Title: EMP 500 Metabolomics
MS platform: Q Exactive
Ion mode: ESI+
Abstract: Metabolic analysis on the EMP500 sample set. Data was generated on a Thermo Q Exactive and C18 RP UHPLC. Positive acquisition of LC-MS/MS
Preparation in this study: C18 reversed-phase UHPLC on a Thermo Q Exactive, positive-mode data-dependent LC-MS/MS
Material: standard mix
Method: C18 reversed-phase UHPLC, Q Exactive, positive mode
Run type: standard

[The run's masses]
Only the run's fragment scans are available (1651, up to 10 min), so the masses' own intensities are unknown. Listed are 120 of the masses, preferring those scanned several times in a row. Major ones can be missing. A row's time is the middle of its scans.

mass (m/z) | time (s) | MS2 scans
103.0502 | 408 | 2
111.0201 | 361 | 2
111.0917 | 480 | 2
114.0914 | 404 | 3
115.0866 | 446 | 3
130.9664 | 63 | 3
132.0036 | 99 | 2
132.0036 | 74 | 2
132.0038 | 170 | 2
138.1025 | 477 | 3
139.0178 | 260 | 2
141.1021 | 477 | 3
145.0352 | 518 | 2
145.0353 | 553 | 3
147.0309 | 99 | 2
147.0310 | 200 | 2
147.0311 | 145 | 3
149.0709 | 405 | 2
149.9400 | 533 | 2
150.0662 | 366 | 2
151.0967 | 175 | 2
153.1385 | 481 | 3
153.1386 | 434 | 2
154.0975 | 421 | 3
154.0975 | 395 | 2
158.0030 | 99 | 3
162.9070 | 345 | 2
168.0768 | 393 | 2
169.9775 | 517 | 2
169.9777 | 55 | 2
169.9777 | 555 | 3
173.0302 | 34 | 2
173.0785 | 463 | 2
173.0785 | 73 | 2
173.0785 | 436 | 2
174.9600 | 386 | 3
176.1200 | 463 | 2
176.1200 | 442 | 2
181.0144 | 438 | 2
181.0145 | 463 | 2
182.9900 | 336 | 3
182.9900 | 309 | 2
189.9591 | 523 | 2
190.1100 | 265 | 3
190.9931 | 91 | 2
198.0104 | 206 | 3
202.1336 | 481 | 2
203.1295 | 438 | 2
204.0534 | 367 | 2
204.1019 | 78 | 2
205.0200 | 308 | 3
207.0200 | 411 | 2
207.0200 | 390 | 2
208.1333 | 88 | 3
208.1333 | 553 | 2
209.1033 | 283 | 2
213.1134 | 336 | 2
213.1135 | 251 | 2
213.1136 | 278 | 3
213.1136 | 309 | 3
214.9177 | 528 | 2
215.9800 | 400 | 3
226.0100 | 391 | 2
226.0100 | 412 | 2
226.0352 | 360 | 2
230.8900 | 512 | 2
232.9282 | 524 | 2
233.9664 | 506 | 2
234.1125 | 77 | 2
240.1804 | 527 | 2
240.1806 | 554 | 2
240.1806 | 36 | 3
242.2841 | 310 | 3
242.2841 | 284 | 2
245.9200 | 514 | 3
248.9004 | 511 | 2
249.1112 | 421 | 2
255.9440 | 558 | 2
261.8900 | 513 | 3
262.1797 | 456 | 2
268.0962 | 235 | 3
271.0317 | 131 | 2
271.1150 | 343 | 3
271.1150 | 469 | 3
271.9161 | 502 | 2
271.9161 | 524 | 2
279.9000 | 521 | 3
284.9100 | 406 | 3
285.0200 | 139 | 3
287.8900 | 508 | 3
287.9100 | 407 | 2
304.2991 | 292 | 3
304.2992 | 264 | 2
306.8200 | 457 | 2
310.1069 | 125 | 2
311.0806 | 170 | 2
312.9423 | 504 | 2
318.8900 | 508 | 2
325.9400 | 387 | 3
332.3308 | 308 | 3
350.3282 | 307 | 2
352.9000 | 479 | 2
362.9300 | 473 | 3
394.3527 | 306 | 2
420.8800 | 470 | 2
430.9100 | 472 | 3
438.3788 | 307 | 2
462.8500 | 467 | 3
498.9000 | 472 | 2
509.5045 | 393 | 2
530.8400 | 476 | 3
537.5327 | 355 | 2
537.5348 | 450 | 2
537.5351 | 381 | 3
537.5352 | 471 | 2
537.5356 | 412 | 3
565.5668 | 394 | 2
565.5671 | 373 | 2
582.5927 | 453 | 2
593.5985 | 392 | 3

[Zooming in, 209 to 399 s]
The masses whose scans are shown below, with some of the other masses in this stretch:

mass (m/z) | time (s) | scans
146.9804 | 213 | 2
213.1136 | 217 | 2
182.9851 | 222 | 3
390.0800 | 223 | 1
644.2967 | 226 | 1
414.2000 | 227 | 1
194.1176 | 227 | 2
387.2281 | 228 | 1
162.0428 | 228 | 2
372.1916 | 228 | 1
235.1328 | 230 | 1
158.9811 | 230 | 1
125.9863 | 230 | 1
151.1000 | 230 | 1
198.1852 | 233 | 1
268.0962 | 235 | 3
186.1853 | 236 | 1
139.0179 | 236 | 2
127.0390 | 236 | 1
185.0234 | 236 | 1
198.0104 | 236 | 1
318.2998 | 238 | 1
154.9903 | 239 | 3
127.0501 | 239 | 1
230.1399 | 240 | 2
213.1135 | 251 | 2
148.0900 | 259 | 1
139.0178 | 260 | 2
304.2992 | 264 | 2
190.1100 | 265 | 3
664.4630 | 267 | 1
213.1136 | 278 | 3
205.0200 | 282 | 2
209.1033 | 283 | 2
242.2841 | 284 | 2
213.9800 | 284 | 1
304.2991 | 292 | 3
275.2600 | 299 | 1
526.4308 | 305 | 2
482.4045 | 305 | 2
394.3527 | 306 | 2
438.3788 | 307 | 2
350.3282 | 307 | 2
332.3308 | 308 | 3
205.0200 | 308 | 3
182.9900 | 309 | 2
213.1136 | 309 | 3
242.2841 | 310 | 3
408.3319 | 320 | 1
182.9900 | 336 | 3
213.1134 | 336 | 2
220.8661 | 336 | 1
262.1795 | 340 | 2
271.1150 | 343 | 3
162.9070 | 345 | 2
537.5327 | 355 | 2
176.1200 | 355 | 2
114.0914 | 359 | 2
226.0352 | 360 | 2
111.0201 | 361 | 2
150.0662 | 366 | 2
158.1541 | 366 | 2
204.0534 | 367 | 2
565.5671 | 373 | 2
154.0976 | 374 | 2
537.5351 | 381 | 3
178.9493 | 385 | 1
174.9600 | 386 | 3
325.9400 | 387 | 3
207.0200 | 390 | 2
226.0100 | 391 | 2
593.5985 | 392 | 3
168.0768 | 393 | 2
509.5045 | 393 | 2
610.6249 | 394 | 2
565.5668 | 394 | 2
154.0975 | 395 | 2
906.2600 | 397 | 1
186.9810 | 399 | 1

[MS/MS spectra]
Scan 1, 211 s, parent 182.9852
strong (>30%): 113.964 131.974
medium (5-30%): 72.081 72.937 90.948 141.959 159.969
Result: Likely inorganic or metal-containing ion.

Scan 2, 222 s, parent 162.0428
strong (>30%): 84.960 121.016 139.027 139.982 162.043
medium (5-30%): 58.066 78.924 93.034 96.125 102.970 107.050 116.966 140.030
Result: Losses from the precursor: C3H9N to 102.970. Fragments with one fitting formula: 93.034 C6H5O+, 58.066 C3H8N+.

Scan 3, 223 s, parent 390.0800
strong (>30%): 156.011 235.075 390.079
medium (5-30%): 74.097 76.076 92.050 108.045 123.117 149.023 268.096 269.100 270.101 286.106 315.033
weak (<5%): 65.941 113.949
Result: Fragments with one fitting formula: 123.117 C9H15+, 108.045 C6H6NO+, 92.050 C6H6N+, 76.076 C3H10NO+, 74.097 C4H12N+.

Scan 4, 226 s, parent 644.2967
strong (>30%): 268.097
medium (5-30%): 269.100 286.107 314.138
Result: Formula candidates: C36H42N3O8+, score 0.10.

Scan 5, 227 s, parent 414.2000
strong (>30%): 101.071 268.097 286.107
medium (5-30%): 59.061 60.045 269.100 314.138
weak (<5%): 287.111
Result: Fragments with one fitting formula: 101.071 C4H9N2O+, 60.045 C2H6NO+, 59.061 C2H7N2+.

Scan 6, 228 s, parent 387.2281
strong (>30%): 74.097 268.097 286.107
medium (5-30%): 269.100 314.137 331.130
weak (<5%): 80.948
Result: Ion C22H31N2O4+, likely [M+H]+ of C22H30N2O4; structure open.
Peaks:
- 74.097: C4H12N+
- 286.107: C16H16NO4+

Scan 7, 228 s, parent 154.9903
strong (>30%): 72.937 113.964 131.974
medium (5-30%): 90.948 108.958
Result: Likely inorganic or metal-containing ion.

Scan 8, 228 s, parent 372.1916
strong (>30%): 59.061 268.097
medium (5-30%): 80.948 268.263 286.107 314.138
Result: Formula candidates: C20H26N3O4+, score 0.81. If right, neutral C20H25N3O4, [M+H]+. Assuming C20H26N3O4+: fragment formulas: 314.138 C18H20NO4+, 286.107 C16H16NO4+, 268.097 C16H14NO3+, 59.061 C2H7N2+.

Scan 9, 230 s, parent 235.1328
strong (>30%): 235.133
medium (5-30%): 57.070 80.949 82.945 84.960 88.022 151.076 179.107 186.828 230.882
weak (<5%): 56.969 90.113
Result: Tentative composition C14H19O3+.

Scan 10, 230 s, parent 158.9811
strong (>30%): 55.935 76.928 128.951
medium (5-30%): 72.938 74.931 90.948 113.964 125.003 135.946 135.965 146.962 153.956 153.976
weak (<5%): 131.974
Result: Likely inorganic or metal-containing ion.

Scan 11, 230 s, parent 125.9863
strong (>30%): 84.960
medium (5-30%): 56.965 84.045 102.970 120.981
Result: Reads as calcium adduct ion (CaC3H4NO2+).

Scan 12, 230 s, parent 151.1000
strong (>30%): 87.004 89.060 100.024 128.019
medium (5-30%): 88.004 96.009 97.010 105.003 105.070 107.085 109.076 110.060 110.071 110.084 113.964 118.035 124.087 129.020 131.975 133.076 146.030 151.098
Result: Fragments with one fitting formula: 110.060 C6H8NO+, 107.085 C8H11+, 105.070 C8H9+.

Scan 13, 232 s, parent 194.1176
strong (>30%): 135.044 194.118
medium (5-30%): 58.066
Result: Ion C11H16NO2+, likely [M]+ of C11H16NO2; structure open.
Candidates for C11H16NO2 [M]+, with the chance of each:
- (4-carboxyphenyl)methyl-trimethylazanium, C[N+](C)(C)Cc1ccc(C(=O)O)cc1: 0.57
- (3-carboxyphenyl)methyl-trimethylazanium, C[N+](C)(C)Cc1cccc(C(=O)O)c1: 0.06
- not listed: 0.37
Peaks:
- 58.066: C3H8N+
- 135.044: C8H7O2+
- 194.118: C11H16NO2+ precursor

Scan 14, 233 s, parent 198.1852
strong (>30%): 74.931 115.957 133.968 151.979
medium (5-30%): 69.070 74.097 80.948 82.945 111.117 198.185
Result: The ion is C12H24NO+. This scan alone may not settle the call. Much of the strong signal is not assigned to this ion.

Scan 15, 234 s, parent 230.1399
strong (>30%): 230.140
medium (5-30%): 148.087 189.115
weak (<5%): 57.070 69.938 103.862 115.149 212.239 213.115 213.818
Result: The ion is C12H16N5+. This scan alone may not settle the call.
Peaks:
- 57.070: C4H9+
- 148.087: C8H10N3+
- 230.140: C12H16N5+ precursor

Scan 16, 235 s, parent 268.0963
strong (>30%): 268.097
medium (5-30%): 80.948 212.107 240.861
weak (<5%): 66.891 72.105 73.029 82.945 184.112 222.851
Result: Tentative composition C16H14NO3+. This scan alone may not settle the call.

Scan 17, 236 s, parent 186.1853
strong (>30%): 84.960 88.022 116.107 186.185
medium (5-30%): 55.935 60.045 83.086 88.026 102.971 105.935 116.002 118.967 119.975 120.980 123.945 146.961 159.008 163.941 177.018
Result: Ion C11H24NO+, likely [M+H]+ of C11H23NO; structure open. Much of the strong signal is not assigned to this ion.

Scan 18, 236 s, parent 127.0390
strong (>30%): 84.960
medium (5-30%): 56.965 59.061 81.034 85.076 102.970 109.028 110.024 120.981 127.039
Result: Tentative composition C6H7O3+. Much of the strong signal is not assigned to this ion.

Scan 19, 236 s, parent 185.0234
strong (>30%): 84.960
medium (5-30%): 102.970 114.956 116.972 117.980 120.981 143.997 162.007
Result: Reads as calcium adduct ion (CaC5H9N2O3+).

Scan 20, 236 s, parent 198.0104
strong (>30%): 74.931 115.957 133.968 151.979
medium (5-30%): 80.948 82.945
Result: Likely inorganic or metal-containing ion.

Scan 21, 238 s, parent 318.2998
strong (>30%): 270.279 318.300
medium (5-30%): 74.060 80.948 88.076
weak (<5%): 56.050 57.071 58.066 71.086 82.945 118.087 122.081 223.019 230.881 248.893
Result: [M+H]+ of C18H39NO3; a weak lead is N,N-bis(2-hydroxyethyl)tetradecan-1-amine oxide, CCCCCCCCCCCCCC[N+]([O-])(CCO)CCO or something close to it. Class: Organonitrogen compounds.
Peaks:
- 56.050: C3H6N+
- 57.071: C4H9+
- 58.066: C3H8N+
- 71.086: C5H11+
- 74.060: C3H8NO+
- 88.076: C4H10NO+
- 118.087: C5H12NO2+
- 122.081: C4H12NO3+
- 270.279: C17H36NO+
- 318.300: C18H40NO3+ precursor

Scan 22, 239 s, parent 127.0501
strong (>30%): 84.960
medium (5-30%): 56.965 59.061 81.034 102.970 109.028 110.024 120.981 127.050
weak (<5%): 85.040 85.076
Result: Ion C5H7N2O2+, likely [M+H]+ of C5H6N2O2; structure open. Much of the strong signal is not assigned to this ion.

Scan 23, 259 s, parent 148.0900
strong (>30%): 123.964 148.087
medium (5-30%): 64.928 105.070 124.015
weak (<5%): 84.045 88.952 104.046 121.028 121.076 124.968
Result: Likely inorganic or metal-containing ion.

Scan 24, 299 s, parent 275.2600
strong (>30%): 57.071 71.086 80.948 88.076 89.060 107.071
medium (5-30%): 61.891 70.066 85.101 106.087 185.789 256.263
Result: Fragments with one fitting formula: 107.071 C4H11O3+, 89.060 C4H9O2+, 85.101 C6H13+, 71.086 C5H11+, 70.066 C4H8N+, 57.071 C4H9+. Possible markers: 89.060 (polyethylene glycol unit), 70.066 (proline immonium).

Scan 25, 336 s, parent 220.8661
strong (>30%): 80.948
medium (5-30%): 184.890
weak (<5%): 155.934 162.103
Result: Likely inorganic or metal-containing ion.

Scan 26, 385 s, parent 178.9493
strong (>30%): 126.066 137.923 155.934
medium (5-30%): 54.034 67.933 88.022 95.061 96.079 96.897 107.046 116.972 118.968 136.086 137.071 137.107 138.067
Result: No confident match or formula.

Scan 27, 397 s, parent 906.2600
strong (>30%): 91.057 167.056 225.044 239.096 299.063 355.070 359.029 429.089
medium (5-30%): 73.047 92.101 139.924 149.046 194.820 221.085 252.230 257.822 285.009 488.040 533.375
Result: Likely siloxane background ion.

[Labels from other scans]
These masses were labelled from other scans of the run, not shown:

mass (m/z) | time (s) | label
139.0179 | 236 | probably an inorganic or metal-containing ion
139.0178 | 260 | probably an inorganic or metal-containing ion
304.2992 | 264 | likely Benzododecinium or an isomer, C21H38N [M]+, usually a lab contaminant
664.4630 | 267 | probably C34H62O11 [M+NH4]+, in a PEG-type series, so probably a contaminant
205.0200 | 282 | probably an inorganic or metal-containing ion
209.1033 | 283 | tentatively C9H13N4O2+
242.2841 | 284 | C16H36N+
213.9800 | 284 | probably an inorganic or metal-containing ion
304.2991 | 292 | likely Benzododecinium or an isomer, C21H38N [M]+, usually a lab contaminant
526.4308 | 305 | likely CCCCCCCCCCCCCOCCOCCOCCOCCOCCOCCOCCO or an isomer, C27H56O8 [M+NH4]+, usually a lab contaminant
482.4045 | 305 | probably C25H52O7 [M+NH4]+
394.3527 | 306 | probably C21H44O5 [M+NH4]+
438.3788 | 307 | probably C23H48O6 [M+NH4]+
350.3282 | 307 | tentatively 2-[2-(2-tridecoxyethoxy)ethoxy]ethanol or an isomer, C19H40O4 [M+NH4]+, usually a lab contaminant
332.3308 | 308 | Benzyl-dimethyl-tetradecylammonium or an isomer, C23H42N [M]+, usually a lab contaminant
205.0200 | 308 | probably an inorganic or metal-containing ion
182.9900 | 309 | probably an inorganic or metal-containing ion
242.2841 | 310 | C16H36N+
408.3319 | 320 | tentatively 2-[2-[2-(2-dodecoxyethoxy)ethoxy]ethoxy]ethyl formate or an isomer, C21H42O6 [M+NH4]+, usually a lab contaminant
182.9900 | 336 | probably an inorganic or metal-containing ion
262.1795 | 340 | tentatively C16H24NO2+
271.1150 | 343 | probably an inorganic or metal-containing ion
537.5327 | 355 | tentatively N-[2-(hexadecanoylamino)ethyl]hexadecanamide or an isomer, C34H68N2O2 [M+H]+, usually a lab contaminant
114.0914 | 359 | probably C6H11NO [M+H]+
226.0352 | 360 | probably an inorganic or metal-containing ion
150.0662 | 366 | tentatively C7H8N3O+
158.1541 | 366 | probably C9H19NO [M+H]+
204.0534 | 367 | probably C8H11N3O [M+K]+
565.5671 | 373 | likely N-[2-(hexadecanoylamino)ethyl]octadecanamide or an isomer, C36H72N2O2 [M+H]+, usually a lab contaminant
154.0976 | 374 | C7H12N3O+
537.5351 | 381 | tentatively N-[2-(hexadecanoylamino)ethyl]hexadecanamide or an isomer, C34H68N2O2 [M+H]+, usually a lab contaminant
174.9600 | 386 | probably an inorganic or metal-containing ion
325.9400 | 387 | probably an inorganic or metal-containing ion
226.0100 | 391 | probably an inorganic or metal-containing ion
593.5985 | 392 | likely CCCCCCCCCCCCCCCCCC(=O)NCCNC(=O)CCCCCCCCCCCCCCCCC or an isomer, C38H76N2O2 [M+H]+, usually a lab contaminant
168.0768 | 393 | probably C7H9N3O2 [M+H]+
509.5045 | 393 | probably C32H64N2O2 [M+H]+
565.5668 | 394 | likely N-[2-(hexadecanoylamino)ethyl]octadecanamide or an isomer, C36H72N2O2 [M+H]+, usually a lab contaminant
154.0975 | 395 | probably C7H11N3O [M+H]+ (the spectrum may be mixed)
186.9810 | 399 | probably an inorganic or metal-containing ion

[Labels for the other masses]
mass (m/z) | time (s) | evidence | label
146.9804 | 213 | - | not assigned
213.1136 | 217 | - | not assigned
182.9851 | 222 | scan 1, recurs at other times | probably an inorganic or metal-containing ion (perhaps background, or a peak's tail)
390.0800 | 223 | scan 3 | not assigned
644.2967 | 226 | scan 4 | not assigned
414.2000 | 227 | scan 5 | not assigned
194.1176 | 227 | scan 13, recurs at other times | probably C11H16NO2 [M]+ (perhaps background, or a peak's tail)
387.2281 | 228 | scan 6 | probably C22H30N2O4 [M+H]+
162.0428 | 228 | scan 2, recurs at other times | not assigned (perhaps background, or a peak's tail)
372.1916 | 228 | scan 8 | not assigned
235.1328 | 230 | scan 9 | tentatively C14H19O3+
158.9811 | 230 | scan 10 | probably an inorganic or metal-containing ion
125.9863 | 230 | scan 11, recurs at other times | probably a calcium adduct ion (perhaps background, or a peak's tail)
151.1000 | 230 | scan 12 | not assigned
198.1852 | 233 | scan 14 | probably C12H24NO+ (the spectrum may be mixed)
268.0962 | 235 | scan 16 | tentatively C16H14NO3+
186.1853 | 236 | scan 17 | probably C11H23NO [M+H]+ (the spectrum may be mixed)
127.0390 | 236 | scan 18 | tentatively C6H7O3+ (the spectrum may be mixed)
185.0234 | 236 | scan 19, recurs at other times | probably a calcium adduct ion (perhaps background, or a peak's tail)
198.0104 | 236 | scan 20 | probably an inorganic or metal-containing ion
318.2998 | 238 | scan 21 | tentatively N,N-bis(2-hydroxyethyl)tetradecan-1-amine oxide or an isomer, C18H39NO3 [M+H]+, usually a lab contaminant
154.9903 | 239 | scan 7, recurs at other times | probably an inorganic or metal-containing ion (perhaps background, or a peak's tail)
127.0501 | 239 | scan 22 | probably C5H6N2O2 [M+H]+ (the spectrum may be mixed)
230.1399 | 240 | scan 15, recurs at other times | probably C12H16N5+ (perhaps background, or a peak's tail)
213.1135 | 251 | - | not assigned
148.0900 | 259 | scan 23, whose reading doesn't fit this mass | not assigned
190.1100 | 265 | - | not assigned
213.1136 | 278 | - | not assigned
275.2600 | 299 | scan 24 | not assigned
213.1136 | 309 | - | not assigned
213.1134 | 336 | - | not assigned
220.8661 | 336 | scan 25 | probably an inorganic or metal-containing ion
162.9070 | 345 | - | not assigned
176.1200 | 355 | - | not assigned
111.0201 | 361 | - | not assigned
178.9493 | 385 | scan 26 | not assigned
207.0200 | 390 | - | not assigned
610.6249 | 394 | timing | probably [M+NH4]+ of the molecule that gives 593.5985 (C38H76N2O2), usually a lab contaminant
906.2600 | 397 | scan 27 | probably a siloxane background ion

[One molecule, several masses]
- At 392 s, 2 masses probably come from one molecule, likely CCCCCCCCCCCCCCCCCC(=O)NCCNC(=O)CCCCCCCCCCCCCCCCC or an isomer (C38H76N2O2), usually a lab contaminant: 593.5985 [M+H]+ and 610.6249 [M+NH4]+.